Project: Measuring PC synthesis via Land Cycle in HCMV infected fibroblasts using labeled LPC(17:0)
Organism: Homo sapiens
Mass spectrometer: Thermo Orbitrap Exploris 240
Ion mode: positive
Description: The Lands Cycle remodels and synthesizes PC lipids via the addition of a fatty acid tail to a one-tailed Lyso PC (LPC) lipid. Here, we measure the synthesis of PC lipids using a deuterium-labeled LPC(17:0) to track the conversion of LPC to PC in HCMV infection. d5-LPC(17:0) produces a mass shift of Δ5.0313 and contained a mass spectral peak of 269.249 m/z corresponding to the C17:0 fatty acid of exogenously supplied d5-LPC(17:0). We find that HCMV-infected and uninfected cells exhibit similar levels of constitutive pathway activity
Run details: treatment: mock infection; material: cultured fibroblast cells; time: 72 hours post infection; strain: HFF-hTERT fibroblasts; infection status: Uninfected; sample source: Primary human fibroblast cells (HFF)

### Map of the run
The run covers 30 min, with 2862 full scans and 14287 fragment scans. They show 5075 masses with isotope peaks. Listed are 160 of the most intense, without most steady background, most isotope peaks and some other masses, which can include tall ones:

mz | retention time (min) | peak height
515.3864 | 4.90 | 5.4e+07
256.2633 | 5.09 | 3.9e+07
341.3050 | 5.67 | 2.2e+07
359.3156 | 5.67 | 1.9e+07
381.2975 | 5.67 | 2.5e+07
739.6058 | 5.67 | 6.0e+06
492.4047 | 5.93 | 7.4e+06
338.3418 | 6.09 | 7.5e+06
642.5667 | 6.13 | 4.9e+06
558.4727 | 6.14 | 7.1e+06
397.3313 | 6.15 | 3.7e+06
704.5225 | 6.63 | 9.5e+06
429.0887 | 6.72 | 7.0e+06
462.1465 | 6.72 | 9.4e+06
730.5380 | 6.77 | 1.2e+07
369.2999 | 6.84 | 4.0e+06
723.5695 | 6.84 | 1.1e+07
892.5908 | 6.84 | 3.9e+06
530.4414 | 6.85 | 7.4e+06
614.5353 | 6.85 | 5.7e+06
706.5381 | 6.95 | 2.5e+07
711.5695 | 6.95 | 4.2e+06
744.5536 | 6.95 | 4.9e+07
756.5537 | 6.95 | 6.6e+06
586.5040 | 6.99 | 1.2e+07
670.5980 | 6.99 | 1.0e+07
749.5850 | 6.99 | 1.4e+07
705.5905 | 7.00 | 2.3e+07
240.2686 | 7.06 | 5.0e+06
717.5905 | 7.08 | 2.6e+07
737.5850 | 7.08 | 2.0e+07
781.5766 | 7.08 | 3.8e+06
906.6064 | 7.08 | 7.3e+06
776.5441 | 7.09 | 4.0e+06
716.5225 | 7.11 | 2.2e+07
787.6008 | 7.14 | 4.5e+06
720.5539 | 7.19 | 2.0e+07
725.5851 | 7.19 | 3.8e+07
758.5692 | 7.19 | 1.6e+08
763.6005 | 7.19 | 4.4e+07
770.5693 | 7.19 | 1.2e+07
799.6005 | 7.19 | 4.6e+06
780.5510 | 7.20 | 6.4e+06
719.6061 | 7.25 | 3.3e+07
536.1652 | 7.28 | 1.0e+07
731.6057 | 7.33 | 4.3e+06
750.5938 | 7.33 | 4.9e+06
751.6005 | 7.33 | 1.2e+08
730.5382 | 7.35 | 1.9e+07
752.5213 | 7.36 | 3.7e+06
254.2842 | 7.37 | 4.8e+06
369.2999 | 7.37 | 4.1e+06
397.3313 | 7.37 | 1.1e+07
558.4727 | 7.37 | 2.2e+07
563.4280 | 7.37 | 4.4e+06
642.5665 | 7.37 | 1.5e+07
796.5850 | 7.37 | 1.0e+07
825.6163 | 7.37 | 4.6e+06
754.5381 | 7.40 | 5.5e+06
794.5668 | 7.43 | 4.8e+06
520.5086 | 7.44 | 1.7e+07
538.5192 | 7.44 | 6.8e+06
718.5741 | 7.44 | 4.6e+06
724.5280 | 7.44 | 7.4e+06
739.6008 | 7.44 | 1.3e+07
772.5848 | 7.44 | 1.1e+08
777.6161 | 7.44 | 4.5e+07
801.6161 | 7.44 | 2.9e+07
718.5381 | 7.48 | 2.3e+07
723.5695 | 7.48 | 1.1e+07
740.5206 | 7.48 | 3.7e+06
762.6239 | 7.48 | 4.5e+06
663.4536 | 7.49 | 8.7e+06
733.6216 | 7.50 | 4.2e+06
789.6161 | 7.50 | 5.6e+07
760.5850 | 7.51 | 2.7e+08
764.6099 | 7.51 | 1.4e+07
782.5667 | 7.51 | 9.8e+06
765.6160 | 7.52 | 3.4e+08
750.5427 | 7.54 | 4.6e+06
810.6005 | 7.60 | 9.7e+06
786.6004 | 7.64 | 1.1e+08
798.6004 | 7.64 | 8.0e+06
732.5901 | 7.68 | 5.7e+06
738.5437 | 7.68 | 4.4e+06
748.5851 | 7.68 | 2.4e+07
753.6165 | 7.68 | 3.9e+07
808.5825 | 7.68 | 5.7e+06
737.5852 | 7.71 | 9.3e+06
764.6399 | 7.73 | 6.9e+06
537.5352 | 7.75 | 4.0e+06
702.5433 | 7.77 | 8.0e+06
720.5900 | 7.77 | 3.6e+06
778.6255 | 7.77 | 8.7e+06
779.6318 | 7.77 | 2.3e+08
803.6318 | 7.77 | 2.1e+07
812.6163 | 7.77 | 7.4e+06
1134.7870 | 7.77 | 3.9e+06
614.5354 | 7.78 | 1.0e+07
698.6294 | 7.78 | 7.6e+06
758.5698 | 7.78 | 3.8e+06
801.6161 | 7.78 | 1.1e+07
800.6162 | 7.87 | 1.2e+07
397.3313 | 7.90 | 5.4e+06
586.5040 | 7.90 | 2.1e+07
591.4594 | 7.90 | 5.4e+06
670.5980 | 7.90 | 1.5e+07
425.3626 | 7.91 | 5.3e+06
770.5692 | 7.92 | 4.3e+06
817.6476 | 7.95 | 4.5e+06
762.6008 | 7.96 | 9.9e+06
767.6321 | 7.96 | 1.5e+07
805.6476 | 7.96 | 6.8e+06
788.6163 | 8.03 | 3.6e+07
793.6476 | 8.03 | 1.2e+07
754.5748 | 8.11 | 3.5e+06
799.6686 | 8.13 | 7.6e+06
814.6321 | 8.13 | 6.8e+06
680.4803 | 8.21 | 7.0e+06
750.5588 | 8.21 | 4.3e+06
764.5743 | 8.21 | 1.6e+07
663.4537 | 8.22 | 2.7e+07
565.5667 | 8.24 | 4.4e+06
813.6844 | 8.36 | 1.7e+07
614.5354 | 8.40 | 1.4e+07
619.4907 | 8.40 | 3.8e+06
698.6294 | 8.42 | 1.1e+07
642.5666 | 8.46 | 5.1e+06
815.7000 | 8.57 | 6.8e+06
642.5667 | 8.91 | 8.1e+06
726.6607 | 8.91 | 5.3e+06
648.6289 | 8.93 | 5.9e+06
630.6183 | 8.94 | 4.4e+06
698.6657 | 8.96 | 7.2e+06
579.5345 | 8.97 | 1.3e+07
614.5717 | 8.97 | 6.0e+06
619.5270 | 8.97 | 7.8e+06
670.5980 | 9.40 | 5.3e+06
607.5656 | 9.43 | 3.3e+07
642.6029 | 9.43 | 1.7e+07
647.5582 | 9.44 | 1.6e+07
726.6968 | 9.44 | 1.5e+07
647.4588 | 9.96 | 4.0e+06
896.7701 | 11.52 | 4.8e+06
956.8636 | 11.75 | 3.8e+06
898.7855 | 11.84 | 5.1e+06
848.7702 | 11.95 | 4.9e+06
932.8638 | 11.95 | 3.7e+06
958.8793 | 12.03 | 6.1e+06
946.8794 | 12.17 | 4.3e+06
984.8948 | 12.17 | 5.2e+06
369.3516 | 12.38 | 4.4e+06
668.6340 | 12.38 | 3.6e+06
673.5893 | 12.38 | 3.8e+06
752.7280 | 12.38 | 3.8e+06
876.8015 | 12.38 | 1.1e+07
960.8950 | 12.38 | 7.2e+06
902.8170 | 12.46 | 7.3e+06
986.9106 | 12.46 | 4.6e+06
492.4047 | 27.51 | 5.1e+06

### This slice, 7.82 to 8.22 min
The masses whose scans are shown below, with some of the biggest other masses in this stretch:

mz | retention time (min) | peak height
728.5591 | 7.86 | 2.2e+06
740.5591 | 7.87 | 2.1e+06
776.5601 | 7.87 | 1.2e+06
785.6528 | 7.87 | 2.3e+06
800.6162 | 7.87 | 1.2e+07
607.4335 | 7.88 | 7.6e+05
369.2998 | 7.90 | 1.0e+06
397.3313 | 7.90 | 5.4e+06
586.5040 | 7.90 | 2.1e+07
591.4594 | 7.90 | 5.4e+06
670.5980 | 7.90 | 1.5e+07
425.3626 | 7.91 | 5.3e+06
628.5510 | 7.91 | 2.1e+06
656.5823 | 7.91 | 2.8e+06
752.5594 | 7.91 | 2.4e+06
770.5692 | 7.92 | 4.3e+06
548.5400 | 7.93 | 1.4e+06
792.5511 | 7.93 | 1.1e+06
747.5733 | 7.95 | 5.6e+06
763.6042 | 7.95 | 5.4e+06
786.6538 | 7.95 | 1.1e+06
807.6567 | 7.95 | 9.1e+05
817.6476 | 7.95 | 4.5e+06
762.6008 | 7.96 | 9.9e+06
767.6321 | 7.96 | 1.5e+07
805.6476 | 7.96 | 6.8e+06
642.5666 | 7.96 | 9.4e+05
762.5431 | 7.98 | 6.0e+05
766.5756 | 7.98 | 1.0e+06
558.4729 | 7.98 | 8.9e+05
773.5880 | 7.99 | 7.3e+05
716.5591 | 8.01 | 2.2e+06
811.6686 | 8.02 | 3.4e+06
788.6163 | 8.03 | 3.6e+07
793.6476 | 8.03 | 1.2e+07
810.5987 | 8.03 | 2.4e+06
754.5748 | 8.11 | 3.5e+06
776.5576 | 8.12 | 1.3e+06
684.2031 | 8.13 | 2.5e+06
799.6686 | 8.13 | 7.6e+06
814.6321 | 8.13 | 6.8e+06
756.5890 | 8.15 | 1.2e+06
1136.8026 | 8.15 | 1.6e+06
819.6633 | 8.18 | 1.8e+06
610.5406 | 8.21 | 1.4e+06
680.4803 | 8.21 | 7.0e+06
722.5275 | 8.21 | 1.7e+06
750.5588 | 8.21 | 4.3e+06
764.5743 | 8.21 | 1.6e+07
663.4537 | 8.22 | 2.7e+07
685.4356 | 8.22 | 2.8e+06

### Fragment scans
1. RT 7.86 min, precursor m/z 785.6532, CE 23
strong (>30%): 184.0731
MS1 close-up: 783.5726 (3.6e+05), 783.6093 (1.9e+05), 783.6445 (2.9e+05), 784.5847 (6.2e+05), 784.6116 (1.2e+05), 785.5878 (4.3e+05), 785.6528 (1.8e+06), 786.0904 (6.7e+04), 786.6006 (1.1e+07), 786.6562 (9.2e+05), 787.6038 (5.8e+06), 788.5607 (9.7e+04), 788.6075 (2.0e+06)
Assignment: C45H90N2O6P+; most likely C45H89N2O6P as [M+H]+. No structure assigned. Estimated probability 0.86. Class: Sphingolipids.
Annotated peaks:
  184.0731 C5H15NO4P+

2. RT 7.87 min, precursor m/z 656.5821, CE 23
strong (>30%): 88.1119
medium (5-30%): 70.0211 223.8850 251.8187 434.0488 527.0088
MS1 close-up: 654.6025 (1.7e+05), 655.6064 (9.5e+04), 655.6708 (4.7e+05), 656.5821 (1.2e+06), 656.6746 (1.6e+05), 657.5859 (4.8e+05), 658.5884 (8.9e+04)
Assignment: Best ion formula, uncertain: C39H78NO6+. A better scan would help confirm this. Estimated probability 0.72.

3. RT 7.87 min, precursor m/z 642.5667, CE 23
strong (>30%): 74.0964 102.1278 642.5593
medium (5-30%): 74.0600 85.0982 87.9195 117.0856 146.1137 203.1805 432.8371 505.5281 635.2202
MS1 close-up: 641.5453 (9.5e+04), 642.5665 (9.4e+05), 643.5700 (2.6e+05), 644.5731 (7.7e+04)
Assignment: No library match. Ranked ion formulas (unconfirmed): C38H76NO6+, score 0.27.

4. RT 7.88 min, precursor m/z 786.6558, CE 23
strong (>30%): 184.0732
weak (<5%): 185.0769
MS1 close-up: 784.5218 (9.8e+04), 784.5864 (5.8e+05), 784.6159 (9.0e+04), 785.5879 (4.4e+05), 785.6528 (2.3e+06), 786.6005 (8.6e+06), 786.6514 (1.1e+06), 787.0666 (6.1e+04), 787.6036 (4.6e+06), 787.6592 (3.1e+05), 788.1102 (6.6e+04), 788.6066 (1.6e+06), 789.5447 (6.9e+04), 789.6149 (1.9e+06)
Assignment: Probably SM 40:2;O2, C45H89N2O6P, as [M+H]+. What was isolated is the M+1 isotope of that ion. Estimated probability 0.90. The spectrum may be mixed.

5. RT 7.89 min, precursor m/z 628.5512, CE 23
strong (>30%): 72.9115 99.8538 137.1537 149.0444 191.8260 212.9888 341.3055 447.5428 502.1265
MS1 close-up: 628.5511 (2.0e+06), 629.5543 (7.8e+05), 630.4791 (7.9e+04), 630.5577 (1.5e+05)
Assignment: Best ion formula, uncertain: C37H74NO6+. A better scan would help confirm this. Much of the strong signal is not assigned to this ion.

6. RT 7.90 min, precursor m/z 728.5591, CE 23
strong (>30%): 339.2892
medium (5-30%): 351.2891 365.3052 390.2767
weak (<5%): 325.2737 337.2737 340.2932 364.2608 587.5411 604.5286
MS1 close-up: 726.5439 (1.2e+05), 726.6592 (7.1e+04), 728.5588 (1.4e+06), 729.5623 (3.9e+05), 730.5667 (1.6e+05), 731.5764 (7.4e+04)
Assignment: A weak lead: PE O-36:3, C41H78NO7P, [M+H]+. Estimated probability 0.54.
Annotated peaks:
  587.5411 C39H71O3+
  390.2767 C20H41NO4P+
  365.3052 C23H41O3+
  351.2891 C22H39O3+
  339.2892 C21H39O3+

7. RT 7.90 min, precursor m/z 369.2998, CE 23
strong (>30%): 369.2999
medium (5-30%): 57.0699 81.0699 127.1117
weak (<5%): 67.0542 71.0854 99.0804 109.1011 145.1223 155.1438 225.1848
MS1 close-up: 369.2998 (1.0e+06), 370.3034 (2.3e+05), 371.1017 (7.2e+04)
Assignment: Best ion formula, uncertain: C22H41O4+.
Annotated peaks:
  369.2999 precursor
  225.1848 C14H25O2+
  127.1117 C8H15O+
  109.1011 C8H13+
  99.0804 C6H11O+
  81.0699 C6H9+
  71.0854 C5H11+
  57.0699 C4H9+

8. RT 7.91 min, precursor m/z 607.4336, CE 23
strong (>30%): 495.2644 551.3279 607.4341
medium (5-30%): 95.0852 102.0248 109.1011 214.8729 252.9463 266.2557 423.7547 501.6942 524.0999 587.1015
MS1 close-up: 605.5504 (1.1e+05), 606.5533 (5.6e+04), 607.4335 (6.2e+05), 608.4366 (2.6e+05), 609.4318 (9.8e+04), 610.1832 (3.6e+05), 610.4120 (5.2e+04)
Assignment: Best ion formula, uncertain: C34H64KO6+. Another ion of the same compound would help confirm this.

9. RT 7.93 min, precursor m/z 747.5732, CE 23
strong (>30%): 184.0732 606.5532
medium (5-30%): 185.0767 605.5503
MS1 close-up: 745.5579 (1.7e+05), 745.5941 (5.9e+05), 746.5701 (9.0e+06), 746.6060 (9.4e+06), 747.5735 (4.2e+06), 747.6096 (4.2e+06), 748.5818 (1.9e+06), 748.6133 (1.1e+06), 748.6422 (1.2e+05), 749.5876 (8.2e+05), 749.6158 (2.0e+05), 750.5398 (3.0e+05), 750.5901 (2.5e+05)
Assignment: Ion formula C41H81NO8P+; adduct and structure open. Estimated probability 0.95. Class: Glycerophospholipids. What was isolated is the M+1 isotope of that ion. The spectrum may be mixed.

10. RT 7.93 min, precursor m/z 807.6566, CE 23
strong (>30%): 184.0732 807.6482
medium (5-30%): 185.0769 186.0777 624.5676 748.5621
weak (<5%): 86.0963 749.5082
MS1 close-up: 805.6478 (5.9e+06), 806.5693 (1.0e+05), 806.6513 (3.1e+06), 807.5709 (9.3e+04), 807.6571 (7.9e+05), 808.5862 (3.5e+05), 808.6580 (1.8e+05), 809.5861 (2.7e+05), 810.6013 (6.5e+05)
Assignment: Ion formula C44H92N2O8P+; adduct and structure open. Estimated probability 0.98. Class: Glycerophospholipids. A better scan would help confirm this.
Annotated peaks:
  184.0732 C5H15NO4P+

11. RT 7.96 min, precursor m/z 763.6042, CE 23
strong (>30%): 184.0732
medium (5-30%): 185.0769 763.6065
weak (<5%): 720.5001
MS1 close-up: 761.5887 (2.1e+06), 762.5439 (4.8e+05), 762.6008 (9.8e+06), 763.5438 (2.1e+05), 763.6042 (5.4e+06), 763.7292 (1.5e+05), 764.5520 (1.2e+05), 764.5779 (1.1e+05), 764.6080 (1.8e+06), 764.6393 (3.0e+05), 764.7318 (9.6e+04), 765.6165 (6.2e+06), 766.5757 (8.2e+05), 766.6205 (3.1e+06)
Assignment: Probably PC 34:0, C42H84NO8P, as [M+H]+. What was isolated is the M+1 isotope of that ion. Estimated probability 0.87.

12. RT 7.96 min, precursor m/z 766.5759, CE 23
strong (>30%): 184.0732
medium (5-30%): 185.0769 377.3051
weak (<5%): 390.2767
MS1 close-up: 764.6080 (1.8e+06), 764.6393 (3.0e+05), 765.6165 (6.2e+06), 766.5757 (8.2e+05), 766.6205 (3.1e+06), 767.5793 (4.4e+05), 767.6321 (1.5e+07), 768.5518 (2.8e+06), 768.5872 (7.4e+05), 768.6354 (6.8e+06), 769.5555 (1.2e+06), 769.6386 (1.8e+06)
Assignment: Ion formula C44H81NO7P+; adduct and structure open. Estimated probability 0.93. Class: Glycerophospholipids. A better scan would help confirm this. The spectrum may be mixed.
Annotated peaks:
  377.3051 C24H41O3+
  184.0732 C5H15NO4P+

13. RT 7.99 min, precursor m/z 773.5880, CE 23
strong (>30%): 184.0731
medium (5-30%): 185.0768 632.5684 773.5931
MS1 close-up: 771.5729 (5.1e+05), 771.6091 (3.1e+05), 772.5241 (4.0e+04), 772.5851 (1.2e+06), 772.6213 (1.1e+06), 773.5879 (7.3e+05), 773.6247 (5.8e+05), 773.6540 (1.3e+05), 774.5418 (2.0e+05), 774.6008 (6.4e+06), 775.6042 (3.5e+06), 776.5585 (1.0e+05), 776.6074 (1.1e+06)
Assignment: Ion formula C43H83NO8P+; adduct and structure open. Estimated probability 0.98. Class: Glycerophospholipids. What was isolated is the M+1 isotope of that ion.

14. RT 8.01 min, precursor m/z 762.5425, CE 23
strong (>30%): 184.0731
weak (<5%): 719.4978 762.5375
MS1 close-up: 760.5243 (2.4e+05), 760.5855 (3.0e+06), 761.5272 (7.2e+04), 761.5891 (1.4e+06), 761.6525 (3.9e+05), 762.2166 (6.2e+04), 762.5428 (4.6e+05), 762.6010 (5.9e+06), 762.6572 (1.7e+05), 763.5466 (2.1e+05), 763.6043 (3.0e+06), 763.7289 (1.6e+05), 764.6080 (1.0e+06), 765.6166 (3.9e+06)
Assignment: Best ion formula, uncertain: C44H77NO7P+. Another ion of the same compound would help confirm this. Estimated probability 0.70. The spectrum may be mixed.
Annotated peaks:
  762.5375 precursor
  184.0731 C5H15NO4P+

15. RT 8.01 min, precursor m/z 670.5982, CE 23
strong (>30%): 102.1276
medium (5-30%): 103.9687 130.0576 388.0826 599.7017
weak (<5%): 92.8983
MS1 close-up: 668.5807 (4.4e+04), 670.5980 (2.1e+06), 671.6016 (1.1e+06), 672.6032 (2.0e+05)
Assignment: Best ion formula, uncertain: C40H80NO6+. A better scan would help confirm this. Estimated probability 0.74.
Annotated peaks:
  102.1276 C6H16N+

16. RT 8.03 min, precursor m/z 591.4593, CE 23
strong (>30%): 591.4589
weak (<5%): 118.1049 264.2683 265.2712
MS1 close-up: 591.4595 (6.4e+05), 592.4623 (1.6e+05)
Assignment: Elutes with scan 8, and together they fit one molecule, C34H64O6, as [M+K]+ there and [M+Na]+ here. That would make the ion C34H64NaO6+.

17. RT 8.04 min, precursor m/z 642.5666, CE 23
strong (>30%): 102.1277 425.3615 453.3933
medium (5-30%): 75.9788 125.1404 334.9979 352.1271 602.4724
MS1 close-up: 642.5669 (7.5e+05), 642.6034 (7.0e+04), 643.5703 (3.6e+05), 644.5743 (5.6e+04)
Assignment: Best ion formula, uncertain: C38H76NO6+. Estimated probability 0.82. Class: Glycerolipids.
Annotated peaks:
  453.3933 C28H53O4+
  425.3615 C26H49O4+

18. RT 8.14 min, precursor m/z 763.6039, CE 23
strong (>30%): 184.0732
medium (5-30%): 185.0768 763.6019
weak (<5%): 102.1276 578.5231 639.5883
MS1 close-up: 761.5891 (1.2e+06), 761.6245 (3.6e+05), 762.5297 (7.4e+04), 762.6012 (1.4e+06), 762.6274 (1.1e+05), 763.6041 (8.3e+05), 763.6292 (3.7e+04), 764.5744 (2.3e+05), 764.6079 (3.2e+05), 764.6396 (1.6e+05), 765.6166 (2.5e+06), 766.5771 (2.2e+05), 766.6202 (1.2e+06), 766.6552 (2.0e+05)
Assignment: Probably PC 34:0, C42H84NO8P, as [M+H]+. What was isolated is the M+1 isotope of that ion. Estimated probability 0.87.

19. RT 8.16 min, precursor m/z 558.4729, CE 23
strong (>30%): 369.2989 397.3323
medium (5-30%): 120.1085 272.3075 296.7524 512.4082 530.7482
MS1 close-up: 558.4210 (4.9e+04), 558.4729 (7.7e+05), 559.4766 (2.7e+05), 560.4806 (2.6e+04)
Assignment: Best ion formula, uncertain: C32H64NO6+.
Annotated peaks:
  397.3323 C24H45O4+
  369.2989 C22H41O4+

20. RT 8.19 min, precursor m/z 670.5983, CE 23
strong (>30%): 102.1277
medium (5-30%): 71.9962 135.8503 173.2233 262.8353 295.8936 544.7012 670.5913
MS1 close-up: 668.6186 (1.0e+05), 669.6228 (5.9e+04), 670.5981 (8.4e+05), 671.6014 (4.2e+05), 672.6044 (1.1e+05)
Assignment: Ion formula C40H80NO6+; adduct and structure open. Estimated probability 0.97. Class: Glycerolipids. A better scan would help confirm this.

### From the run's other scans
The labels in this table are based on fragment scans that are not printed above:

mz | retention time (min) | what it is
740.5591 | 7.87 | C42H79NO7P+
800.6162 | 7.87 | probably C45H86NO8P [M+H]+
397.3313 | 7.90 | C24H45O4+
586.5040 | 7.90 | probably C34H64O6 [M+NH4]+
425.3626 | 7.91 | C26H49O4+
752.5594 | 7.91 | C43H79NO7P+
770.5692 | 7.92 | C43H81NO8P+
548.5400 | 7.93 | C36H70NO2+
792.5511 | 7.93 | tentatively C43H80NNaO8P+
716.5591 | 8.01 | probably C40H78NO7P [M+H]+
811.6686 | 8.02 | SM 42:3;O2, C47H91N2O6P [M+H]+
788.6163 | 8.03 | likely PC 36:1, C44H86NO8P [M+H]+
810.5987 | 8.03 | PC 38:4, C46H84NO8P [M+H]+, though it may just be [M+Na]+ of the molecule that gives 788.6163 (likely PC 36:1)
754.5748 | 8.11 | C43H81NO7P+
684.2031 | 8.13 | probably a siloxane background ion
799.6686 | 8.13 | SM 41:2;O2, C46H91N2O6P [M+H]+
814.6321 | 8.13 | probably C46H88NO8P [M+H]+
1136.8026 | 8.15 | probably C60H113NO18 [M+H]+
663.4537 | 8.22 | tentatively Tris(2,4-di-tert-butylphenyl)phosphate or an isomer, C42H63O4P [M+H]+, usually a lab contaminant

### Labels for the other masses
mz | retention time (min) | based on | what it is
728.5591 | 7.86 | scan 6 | tentatively PE O-36:3, C41H78NO7P [M+H]+
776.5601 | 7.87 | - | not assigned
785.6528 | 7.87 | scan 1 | probably C45H89N2O6P [M+H]+
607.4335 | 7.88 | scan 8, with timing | probably [M+K]+ of the molecule that gives 586.5040 (C34H64O6)
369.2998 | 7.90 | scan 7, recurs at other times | tentatively C22H41O4+ (perhaps background, or a peak's tail)
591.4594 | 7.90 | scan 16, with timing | probably [M+Na]+ of the molecule that gives 586.5040 (C34H64O6)
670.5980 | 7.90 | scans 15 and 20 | tentatively C40H80NO6+
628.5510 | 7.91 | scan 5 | tentatively C37H74NO6+ (the spectrum may be mixed)
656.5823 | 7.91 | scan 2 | tentatively C39H78NO6+
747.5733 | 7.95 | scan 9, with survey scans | probably an isotope peak of 746.5699
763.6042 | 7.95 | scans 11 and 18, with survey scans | probably an isotope peak of 762.6008
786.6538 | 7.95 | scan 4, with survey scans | probably an isotope peak of 785.6528
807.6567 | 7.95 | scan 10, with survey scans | probably an isotope peak of 805.6476, and not the ion that its scan alone suggests
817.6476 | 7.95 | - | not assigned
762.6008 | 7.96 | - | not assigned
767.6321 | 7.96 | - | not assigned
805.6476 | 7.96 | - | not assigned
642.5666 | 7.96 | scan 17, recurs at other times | tentatively C38H76NO6+ (perhaps background, or a peak's tail)
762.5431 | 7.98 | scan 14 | tentatively C44H77NO7P+ (the spectrum may be mixed)
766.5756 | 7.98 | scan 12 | probably C44H81NO7P+ (the spectrum may be mixed)
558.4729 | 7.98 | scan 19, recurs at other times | tentatively C32H64NO6+ (perhaps background, or a peak's tail)
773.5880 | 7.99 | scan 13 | perhaps an isotope peak of C43H83NO8P+
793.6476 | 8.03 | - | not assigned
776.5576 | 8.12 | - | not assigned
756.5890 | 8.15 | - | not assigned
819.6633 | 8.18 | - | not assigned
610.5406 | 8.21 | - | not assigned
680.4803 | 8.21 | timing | probably [M+NH4]+ of the molecule that gives 663.4537 (tentatively Tris(2,4-di-tert-butylphenyl)phosphate or an isomer), usually a lab contaminant
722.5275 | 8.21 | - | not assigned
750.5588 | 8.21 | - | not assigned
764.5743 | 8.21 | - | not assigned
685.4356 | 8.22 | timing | probably [M+Na]+ of the molecule that gives 663.4537 (tentatively Tris(2,4-di-tert-butylphenyl)phosphate or an isomer), usually a lab contaminant

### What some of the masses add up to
- At 7.90 min, 3 masses probably come from one molecule, C34H64O6: 586.5040 [M+NH4]+, 591.4594 [M+Na]+ and 607.4335 [M+K]+.
- At 8.22 min, 3 masses probably come from one molecule, tentatively Tris(2,4-di-tert-butylphenyl)phosphate or an isomer (C42H63O4P), usually a lab contaminant: 663.4537 [M+H]+, 685.4356 [M+Na]+ and 680.4803 [M+NH4]+.